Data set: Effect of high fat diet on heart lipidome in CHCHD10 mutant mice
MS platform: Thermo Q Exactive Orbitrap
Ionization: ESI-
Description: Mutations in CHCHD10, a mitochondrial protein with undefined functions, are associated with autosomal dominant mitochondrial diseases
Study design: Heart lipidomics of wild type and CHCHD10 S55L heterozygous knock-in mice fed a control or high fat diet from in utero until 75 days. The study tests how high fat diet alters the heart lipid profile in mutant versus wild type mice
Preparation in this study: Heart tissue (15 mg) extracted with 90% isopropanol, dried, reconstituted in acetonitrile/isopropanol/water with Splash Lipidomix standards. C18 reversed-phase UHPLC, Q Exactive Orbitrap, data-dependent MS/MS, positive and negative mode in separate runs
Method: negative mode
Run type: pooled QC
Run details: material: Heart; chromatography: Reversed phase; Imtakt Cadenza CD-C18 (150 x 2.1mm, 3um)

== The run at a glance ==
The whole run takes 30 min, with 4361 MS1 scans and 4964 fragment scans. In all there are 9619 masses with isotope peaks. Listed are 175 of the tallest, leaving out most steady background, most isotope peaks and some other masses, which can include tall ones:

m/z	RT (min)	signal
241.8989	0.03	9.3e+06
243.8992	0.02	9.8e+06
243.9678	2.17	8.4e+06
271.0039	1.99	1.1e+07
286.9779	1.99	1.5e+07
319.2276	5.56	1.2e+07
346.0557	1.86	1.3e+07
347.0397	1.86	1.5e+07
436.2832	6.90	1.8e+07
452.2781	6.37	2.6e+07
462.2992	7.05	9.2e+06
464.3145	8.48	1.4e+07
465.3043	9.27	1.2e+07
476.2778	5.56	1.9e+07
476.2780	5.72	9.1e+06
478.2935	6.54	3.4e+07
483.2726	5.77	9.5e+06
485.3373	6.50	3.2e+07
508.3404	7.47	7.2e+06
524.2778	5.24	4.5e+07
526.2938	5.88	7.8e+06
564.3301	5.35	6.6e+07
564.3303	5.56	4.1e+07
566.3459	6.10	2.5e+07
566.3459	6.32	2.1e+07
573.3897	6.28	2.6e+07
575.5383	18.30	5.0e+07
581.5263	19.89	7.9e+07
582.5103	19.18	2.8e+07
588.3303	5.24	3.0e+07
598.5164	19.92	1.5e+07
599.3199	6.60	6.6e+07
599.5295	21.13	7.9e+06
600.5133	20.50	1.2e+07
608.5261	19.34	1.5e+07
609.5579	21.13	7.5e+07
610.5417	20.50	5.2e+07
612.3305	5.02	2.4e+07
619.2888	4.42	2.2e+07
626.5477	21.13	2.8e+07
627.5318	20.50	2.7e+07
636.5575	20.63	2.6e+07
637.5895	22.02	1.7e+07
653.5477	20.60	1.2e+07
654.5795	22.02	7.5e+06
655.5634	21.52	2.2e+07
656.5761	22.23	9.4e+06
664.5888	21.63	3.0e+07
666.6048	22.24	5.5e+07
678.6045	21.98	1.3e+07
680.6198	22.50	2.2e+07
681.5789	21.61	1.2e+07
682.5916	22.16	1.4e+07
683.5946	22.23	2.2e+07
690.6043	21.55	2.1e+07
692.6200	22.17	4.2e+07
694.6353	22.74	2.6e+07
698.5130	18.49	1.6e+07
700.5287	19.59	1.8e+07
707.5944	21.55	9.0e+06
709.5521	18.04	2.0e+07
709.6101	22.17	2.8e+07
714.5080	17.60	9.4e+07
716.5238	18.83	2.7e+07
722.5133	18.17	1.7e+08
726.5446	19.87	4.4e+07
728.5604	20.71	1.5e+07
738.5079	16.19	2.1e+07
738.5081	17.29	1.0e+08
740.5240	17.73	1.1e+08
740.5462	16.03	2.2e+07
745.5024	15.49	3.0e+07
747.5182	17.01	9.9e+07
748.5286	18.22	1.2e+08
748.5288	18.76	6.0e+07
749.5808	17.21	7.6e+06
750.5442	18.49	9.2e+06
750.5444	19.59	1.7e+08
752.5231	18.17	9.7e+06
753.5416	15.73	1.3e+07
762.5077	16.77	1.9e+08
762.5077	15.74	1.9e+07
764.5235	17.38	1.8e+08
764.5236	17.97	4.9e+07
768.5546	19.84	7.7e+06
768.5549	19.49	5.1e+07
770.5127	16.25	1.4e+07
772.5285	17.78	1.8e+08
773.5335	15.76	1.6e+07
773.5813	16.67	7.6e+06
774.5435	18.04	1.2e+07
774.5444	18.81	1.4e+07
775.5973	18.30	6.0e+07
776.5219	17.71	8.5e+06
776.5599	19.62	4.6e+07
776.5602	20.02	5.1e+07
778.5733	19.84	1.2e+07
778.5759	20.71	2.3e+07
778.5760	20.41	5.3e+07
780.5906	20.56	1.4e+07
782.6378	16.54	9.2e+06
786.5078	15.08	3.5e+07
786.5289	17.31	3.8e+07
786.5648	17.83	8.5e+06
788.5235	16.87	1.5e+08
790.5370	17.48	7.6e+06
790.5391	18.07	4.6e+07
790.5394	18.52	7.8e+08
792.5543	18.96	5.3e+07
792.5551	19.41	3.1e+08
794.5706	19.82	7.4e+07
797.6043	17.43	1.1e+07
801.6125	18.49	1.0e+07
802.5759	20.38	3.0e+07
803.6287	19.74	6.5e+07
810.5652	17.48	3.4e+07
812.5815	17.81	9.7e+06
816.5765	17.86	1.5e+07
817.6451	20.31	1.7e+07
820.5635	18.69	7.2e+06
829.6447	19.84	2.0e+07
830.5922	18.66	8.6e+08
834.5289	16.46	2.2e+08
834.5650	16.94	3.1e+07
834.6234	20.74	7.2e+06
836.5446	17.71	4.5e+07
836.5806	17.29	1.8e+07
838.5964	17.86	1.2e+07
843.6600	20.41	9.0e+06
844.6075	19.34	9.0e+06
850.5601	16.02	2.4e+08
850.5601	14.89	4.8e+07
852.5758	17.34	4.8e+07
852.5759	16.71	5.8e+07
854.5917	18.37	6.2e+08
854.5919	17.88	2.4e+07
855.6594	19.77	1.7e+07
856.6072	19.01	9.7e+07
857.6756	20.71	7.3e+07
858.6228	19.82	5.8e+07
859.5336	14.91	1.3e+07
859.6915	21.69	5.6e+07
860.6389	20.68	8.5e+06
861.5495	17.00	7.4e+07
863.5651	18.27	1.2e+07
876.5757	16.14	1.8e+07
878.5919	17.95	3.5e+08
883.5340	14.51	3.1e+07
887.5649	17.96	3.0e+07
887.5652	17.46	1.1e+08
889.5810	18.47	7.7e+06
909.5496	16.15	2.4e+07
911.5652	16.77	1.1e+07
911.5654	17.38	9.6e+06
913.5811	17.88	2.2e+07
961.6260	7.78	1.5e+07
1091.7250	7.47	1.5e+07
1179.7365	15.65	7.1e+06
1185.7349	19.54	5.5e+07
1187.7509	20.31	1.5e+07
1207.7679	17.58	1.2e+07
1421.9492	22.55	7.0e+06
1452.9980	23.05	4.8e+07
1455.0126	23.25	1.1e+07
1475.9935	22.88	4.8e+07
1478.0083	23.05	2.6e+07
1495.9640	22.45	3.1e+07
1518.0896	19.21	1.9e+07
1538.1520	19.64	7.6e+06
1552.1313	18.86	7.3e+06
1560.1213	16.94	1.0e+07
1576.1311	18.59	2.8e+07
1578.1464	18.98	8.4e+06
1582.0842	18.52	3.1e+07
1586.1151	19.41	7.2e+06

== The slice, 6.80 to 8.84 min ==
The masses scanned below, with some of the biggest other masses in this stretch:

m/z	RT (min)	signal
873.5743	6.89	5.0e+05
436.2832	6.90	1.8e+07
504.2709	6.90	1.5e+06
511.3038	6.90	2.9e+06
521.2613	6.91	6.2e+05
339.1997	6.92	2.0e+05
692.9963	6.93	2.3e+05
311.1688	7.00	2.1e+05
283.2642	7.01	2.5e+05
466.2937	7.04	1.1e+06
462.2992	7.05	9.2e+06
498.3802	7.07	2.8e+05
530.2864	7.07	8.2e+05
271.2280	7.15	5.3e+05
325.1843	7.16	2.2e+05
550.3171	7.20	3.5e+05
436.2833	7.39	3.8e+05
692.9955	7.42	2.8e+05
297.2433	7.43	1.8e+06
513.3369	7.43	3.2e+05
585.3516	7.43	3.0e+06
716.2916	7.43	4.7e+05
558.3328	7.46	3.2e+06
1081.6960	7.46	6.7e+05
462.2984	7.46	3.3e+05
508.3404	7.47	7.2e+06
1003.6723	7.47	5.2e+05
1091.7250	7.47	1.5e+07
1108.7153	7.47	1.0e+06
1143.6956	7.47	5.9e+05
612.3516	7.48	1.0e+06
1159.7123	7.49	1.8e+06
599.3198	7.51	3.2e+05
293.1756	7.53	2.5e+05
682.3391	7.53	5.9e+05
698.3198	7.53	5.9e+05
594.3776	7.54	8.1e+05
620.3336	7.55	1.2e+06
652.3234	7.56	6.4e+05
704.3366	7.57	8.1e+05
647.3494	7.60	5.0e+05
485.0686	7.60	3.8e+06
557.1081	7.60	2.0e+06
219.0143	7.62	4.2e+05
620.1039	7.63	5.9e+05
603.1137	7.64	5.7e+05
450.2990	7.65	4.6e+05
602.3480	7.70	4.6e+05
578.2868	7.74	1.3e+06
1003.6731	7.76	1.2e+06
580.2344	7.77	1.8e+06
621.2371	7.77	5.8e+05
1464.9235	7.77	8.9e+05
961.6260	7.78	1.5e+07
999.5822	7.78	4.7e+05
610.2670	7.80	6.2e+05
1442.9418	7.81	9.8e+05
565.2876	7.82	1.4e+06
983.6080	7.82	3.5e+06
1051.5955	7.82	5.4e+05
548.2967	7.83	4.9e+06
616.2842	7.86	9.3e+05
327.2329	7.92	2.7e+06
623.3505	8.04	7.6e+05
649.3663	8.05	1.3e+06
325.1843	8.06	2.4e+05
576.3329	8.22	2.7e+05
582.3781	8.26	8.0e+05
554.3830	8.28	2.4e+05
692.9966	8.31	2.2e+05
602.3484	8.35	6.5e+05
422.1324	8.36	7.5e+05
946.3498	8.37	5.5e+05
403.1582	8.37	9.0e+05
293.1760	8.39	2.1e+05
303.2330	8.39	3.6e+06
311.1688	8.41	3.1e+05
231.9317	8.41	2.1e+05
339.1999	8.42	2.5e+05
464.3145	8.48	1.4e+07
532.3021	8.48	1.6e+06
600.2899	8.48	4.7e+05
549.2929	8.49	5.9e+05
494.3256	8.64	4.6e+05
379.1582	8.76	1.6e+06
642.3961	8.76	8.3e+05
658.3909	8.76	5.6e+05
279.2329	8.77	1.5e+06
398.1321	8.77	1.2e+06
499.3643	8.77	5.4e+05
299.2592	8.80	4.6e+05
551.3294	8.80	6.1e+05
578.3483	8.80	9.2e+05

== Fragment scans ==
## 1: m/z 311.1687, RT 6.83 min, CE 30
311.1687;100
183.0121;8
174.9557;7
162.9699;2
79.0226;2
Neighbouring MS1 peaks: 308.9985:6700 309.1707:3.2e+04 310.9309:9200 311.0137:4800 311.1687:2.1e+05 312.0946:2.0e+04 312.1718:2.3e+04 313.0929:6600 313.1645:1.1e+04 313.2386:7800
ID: Tentative composition C17H27O3S-.
Ranked candidates for C17H28O3S [M-H]-: C11-LAS, CCCCCCC(CCCC)c1ccc(S(=O)(=O)O)cc1 29%; 4-undecan-3-ylbenzenesulfonic acid, CCCCCCCCC(CC)c1ccc(S(=O)(=O)O)cc1 7%; 4-undecylbenzenesulfonic acid, CCCCCCCCCCCc1ccc(S(=O)(=O)O)cc1 3%; other 61%
Peaks: 79.0226 C2H7OS-; 183.0121 C8H7O3S- (C9H20 lost); 311.1687 precursor

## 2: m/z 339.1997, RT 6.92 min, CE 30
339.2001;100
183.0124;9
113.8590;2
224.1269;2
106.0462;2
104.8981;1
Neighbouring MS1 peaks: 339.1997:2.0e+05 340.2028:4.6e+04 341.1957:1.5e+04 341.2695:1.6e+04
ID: Tentative formulas, best first: C19H31O3S-, score 0.47.

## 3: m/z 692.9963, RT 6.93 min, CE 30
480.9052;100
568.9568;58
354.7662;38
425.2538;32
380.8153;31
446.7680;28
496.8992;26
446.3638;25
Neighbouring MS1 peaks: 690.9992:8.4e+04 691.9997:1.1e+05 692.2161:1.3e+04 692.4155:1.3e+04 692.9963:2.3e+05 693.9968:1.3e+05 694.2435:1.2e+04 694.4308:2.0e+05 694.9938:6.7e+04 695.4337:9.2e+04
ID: Likely inorganic or metal-containing ion.

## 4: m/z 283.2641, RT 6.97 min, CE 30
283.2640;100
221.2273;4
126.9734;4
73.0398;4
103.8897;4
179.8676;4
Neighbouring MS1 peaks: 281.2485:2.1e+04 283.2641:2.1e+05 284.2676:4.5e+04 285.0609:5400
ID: Composition C18H35O2-; not identified further.

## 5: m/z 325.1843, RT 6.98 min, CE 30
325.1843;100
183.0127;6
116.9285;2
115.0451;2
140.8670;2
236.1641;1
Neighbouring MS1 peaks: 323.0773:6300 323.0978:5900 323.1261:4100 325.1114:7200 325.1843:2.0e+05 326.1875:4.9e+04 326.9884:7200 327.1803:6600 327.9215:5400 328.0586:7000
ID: Tentative composition C18H29O3S-.

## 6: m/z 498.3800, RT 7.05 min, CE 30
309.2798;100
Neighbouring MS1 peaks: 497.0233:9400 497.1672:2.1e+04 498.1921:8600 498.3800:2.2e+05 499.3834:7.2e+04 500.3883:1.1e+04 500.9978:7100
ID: Probably CAR 20:1, C27H51NO4, as [M+HCOO]-.
Peaks: 309.2798 C20H37O2- (C8H15NO4 lost)

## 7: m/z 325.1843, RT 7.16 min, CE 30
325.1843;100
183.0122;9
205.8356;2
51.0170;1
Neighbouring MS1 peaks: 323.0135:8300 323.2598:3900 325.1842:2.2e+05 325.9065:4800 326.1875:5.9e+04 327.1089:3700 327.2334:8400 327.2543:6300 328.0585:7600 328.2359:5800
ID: Tentative composition C18H29O3S-.
Peaks: 183.0122 C8H7O3S- (C10H22 lost); 325.1843 precursor

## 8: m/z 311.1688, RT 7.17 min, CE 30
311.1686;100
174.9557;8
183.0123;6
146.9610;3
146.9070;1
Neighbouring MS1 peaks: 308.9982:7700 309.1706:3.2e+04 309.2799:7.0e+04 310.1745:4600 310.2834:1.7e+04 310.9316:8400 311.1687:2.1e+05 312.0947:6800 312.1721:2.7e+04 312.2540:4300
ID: Tentative composition C17H27O3S-.

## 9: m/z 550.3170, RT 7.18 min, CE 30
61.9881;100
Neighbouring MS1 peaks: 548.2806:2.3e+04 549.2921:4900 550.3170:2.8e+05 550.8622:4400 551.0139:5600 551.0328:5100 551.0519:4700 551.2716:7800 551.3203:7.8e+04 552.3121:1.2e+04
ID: Tentative formulas, best first: C33H44NO6-, score 0.48.

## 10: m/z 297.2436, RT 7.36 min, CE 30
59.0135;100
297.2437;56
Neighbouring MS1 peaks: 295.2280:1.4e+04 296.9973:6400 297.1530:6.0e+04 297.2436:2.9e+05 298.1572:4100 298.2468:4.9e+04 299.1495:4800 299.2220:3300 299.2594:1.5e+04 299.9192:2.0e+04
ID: Composition C18H33O3-; not identified further. This scan alone may not settle the call.
Peaks: 59.0135 C2H3O2-; 297.2437 precursor

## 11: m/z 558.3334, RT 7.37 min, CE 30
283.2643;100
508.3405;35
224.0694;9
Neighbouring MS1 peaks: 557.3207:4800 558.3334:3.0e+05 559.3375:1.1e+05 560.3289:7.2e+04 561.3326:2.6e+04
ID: Composition C26H54ClNO7P-; not identified further. Class: Glycerophospholipids.
Peaks: 283.2643 C18H35O2-

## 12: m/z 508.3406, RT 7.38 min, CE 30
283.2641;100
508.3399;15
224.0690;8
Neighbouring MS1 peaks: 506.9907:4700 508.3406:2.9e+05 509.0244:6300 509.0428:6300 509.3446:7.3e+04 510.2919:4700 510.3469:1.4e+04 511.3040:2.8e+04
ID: Composition C25H51NO7P-; not identified further. Class: Glycerophospholipids.
Peaks: 224.0690 C7H15NO5P-; 283.2641 C18H35O2-; 508.3399 precursor

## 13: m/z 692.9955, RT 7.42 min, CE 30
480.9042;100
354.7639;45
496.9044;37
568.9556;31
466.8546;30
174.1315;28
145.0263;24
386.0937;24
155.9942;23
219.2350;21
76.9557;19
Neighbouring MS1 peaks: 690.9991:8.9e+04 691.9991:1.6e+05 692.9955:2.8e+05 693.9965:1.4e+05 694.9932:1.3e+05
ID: Likely inorganic or metal-containing ion.

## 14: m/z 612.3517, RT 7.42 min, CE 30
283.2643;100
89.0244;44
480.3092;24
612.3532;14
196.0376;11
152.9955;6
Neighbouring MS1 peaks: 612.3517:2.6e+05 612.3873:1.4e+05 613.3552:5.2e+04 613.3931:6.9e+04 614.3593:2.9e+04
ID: Tentative formulas, best first: C28H55NO11P-, score 0.75. If C28H55NO11P-: assigned ions: 480.3092 C23H47NO7P-, 283.2643 C18H35O2-, 196.0376 C5H11NO5P-, 152.9955 C3H6O5P-, 89.0244 C3H5O3-. Losses from the precursor: C5H8O4 to 480.3092.

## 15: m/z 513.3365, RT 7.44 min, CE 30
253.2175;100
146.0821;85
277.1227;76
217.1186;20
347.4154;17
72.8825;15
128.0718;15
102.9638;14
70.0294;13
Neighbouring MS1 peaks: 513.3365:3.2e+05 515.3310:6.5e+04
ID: No confident match or formula.

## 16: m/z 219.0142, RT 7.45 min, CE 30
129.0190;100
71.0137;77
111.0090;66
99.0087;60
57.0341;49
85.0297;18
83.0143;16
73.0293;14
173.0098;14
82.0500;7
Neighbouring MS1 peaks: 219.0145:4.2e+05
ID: Composition C7H7O8-; not identified further.
Peaks: 57.0341 C3H5O- (C4H2O7 lost); 71.0137 C3H3O2- (C4H4O6 lost); 73.0293 C3H5O2- (C4H2O6 lost); 83.0143 C4H3O2- (C3H4O6 lost); 85.0297 C4H5O2- (C3H2O6 lost); 99.0087 C4H3O3- (C3H4O5 lost); 111.0090 C5H3O3- (C2H4O5 lost); 129.0190 C5H5O4- (C2H2O4 lost); 173.0098 C6H5O6- (CH2O2 lost)

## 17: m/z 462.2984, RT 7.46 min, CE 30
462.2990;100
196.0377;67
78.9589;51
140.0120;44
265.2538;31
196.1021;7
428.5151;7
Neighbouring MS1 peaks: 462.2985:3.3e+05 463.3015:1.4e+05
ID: Composition C23H45NO6P-; not identified further. Class: Glycerophospholipids.
Peaks: 78.9589 O3P-; 140.0120 C2H7NO4P-; 196.0377 C5H11NO5P-; 265.2538 C18H33O- (C5H12NO5P lost); 462.2990 precursor

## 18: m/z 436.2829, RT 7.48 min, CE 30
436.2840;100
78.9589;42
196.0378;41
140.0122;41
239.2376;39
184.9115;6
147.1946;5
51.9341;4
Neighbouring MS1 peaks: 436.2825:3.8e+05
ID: Composition C21H43NO6P-; not identified further. Class: Glycerophospholipids.
Peaks: 78.9589 O3P-; 140.0122 C2H7NO4P-; 196.0378 C5H11NO5P-; 239.2376 C16H31O- (C5H12NO5P lost); 436.2840 precursor

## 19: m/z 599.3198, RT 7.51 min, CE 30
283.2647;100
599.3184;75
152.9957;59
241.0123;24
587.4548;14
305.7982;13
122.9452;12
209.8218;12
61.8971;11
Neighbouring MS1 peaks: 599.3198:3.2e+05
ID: Fragments are those of a lysophosphatidylinositol. Mass fits LPI 18:0, C27H53O12P, as [M-H]-.
Peaks: 152.9957 C3H6O5P-; 241.0123 C6H10O8P-; 283.2647 C18H35O2-; 599.3184 precursor

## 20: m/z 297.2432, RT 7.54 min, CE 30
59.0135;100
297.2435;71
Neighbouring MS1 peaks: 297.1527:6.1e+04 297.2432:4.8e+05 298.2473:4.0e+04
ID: Composition C18H33O3-; not identified further. Possibly formed in the source.
Peaks: 59.0135 C2H3O2-; 297.2435 precursor

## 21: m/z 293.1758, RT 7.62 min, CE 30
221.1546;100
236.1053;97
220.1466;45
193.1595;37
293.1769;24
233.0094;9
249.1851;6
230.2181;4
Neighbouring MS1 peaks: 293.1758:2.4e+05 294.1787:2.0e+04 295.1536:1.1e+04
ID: Composition C17H25O4-; not identified further. Class: Prenol lipids.
Peaks: 193.1595 C13H21O- (C4H4O3 lost); 220.1466 C14H20O2-•; 221.1546 C14H21O2- (C3H4O2 lost); 236.1053 C13H16O4-•; 249.1851 C16H25O2- (CO2 lost); 293.1769 precursor

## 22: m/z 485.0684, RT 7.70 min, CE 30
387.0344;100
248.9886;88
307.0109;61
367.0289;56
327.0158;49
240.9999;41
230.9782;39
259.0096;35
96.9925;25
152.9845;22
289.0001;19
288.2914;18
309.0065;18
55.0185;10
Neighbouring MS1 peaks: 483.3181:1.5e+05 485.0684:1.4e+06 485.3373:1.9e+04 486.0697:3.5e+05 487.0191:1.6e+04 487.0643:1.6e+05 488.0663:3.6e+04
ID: Not annotated.

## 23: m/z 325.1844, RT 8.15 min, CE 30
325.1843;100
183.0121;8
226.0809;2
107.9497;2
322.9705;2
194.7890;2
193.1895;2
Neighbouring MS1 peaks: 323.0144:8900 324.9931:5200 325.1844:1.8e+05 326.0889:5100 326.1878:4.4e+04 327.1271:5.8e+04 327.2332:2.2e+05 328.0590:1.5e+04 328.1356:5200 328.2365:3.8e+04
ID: Tentative composition C18H29O3S-.

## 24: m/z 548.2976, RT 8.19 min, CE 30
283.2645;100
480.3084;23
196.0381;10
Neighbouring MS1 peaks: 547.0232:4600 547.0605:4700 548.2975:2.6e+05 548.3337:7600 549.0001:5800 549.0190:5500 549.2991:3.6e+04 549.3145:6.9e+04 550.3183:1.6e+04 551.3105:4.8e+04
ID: Tentative formulas, best first: C26H47NO9P-, score 0.35; C28H42N3O8-, score 0.32.

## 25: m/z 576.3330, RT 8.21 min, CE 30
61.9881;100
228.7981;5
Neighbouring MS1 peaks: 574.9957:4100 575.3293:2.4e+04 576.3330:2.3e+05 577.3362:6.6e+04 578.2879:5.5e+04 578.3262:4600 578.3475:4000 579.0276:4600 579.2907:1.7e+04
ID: Tentative composition C29H52ClN2O5S-. The selected precursor is its M+1 isotope peak.

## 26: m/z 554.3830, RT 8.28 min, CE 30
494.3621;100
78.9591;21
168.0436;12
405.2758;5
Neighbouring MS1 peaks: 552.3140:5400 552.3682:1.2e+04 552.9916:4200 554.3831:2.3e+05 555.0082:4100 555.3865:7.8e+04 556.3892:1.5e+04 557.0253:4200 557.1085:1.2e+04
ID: Tentatively the lipid LPC O-18:0 (C26H56NO6P, [M+HCOO]-).
Peaks: 78.9591 O3P-; 168.0436 C4H11NO4P-; 494.3621 C25H53NO6P- (C2H4O2 lost)

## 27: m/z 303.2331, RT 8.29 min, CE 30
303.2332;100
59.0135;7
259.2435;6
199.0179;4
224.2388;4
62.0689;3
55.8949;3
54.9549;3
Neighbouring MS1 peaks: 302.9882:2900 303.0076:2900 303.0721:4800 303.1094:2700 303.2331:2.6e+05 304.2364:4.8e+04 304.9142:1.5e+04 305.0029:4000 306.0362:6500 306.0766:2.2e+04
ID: C20H31O2-; most likely C20H32O2 as [M-H]-. No structure assigned.

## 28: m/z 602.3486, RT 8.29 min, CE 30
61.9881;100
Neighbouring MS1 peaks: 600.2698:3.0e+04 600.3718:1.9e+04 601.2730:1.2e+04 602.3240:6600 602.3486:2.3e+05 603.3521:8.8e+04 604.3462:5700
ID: Tentative formulas, best first: C37H48NO6-, score 0.66.

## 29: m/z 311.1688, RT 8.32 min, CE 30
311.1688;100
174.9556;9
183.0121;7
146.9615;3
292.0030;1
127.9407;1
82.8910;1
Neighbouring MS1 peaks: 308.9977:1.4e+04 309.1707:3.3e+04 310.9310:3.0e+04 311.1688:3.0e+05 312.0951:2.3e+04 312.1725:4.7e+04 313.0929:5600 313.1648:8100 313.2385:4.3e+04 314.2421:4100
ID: Tentative composition C17H27O3S-. This scan alone may not settle the call.

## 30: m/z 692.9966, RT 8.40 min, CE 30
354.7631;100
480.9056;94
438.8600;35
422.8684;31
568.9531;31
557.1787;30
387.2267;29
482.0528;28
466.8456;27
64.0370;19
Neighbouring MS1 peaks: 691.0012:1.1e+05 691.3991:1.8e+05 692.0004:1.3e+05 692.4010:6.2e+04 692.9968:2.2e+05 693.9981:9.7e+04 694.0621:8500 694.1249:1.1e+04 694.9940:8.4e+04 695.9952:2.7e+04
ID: Likely inorganic or metal-containing ion.

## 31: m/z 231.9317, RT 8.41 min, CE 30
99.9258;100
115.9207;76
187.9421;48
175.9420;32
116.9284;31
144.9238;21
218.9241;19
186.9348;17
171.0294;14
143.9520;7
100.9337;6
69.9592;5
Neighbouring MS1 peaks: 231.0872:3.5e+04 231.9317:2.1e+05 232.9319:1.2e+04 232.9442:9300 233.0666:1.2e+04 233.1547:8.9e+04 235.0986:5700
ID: Likely inorganic or metal-containing ion.

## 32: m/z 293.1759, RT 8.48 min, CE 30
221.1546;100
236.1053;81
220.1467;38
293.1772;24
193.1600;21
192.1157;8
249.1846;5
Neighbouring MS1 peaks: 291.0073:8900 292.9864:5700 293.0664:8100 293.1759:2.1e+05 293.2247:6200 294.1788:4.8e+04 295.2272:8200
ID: [M-H]- of C17H26O4; probably CC(C)(C)C1=CC(O)(CCC(=O)O)C=C(C(C)(C)C)C1=O or a near isomer. Class: Prenol lipids.
Ranked candidates for C17H26O4 [M-H]-: CC(C)(C)C1=CC(O)(CCC(=O)O)C=C(C(C)(C)C)C1=O 44%; other 56%
Peaks: 193.1600 C13H21O- (C4H4O3 lost); 220.1467 C14H20O2-•; 221.1546 C14H21O2- (C3H4O2 lost); 236.1053 C13H16O4-•; 293.1772 precursor

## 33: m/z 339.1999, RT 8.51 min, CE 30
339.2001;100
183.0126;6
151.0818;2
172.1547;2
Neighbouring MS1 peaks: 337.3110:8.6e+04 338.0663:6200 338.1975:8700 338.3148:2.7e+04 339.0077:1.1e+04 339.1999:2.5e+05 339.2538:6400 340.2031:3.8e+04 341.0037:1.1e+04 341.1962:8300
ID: Tentative composition C19H31O3S-.
Peaks: 183.0126 C8H7O3S- (C11H24 lost); 339.2001 precursor

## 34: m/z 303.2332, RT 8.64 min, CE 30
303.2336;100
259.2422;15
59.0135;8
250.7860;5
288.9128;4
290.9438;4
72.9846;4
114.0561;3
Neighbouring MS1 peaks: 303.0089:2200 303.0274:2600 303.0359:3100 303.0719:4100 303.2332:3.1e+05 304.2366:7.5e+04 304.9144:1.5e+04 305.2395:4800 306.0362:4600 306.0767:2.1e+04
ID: C20H31O2-; most likely C20H32O2 as [M-H]-. No structure assigned. Class: Fatty Acyls.
Peaks: 59.0135 C2H3O2-; 259.2422 C19H31- (CO2 lost); 303.2336 precursor

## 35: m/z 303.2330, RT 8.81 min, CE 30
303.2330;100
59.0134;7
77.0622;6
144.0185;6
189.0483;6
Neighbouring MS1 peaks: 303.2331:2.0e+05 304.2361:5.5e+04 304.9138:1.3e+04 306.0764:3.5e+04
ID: C20H31O2-; most likely C20H32O2 as [M-H]-. No structure assigned.

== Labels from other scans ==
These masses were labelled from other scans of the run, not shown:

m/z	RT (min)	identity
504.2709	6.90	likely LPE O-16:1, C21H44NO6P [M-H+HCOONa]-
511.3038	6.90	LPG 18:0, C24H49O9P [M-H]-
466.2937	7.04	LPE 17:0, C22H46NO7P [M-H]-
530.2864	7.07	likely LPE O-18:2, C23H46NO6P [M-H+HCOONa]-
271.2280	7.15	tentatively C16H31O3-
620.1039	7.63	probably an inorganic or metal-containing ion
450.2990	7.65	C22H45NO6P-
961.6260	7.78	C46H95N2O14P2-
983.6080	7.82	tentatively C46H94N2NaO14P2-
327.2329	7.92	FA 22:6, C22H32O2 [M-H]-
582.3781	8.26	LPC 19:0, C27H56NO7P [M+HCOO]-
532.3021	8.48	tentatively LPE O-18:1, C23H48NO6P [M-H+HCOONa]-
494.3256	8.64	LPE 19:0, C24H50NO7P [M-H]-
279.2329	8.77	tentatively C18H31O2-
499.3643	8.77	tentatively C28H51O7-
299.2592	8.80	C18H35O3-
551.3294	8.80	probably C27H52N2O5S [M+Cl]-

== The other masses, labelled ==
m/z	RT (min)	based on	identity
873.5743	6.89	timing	probably [2M-H]- of the molecule that gives 504.2709 (likely LPE O-16:1)
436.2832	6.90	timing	probably [M-H]- of the molecule that gives 504.2709 (likely LPE O-16:1)
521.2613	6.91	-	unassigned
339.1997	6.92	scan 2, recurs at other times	unassigned (perhaps background, or a peak's tail)
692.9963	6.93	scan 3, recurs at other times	probably an inorganic or metal-containing ion (perhaps background, or a peak's tail)
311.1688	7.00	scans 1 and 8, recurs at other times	tentatively C17H27O3S- (perhaps background, or a peak's tail)
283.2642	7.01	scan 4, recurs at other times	probably C18H35O2- (perhaps background, or a peak's tail)
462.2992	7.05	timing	probably [M-H]- of the molecule that gives 530.2864 (likely LPE O-18:2)
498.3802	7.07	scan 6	likely CAR 20:1, C27H51NO4 [M+HCOO]-
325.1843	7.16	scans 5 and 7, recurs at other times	tentatively C18H29O3S- (perhaps background, or a peak's tail)
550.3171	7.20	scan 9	unassigned
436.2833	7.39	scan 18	C21H43NO6P-
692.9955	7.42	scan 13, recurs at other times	probably an inorganic or metal-containing ion (perhaps background, or a peak's tail)
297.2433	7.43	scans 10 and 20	probably C18H33O3-
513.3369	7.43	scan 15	unassigned
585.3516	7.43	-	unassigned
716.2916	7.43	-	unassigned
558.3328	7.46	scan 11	C26H54ClNO7P-
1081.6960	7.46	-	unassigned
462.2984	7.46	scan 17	C23H45NO6P-
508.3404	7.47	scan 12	C25H51NO7P-
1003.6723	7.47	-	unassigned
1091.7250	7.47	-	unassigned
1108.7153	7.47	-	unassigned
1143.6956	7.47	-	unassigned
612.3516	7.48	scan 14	unassigned
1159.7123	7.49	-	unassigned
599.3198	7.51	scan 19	LPI 18:0, C27H53O12P [M-H]-
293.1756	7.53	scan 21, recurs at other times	C17H25O4- (perhaps background, or a peak's tail)
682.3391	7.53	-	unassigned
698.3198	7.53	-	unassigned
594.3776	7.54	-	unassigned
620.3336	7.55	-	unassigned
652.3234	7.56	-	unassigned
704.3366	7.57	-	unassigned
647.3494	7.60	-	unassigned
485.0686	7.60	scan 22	unassigned
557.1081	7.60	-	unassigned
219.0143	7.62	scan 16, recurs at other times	C7H7O8- (perhaps background, or a peak's tail)
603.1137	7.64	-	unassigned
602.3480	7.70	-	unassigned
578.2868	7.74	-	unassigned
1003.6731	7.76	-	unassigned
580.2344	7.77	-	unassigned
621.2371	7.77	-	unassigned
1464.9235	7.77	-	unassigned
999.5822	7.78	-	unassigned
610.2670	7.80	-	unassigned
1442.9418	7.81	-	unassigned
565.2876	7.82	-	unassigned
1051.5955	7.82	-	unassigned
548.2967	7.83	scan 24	unassigned
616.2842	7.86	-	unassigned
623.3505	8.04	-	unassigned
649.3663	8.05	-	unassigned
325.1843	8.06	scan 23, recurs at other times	tentatively C18H29O3S- (perhaps background, or a peak's tail)
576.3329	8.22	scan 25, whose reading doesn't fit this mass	unassigned
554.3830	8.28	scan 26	tentatively LPC O-18:0, C26H56NO6P [M+HCOO]-
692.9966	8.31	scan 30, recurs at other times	probably an inorganic or metal-containing ion (perhaps background, or a peak's tail)
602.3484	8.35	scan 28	unassigned
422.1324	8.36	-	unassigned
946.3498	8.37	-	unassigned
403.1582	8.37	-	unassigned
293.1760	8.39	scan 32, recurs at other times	likely CC(C)(C)C1=CC(O)(CCC(=O)O)C=C(C(C)(C)C)C1=O or an isomer, C17H26O4 [M-H]-, usually a lab contaminant (perhaps background, or a peak's tail)
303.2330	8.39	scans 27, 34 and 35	probably C20H32O2 [M-H]-
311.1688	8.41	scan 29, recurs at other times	tentatively C17H27O3S- (perhaps background, or a peak's tail)
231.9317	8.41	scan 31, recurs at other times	probably an inorganic or metal-containing ion (perhaps background, or a peak's tail)
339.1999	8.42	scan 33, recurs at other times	tentatively C19H31O3S- (perhaps background, or a peak's tail)
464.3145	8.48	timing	probably [M-H]- of the molecule that gives 532.3021 (tentatively LPE O-18:1)
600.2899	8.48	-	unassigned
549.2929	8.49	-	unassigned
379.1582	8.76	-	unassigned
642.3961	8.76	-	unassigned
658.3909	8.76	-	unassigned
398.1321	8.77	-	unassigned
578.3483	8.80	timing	probably [M+NO3]- of the molecule that gives 551.3294 (C27H52N2O5S)

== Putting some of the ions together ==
- At 6.90 min, 3 masses probably come from one molecule, likely LPE O-16:1 (C21H44NO6P): 504.2709 [M-H+HCOONa]-, 436.2832 [M-H]- and 873.5743 [2M-H]-.
- At 7.07 min, 2 masses probably come from one molecule, likely LPE O-18:2 (C23H46NO6P): 530.2864 [M-H+HCOONa]- and 462.2992 [M-H]-.
- At 8.48 min, 2 masses probably come from one molecule, tentatively LPE O-18:1 (C23H48NO6P): 532.3021 [M-H+HCOONa]- and 464.3145 [M-H]-.
- At 8.80 min, 2 masses probably come from one molecule, C27H52N2O5S: 551.3294 [M+Cl]- and 578.3483 [M+NO3]-.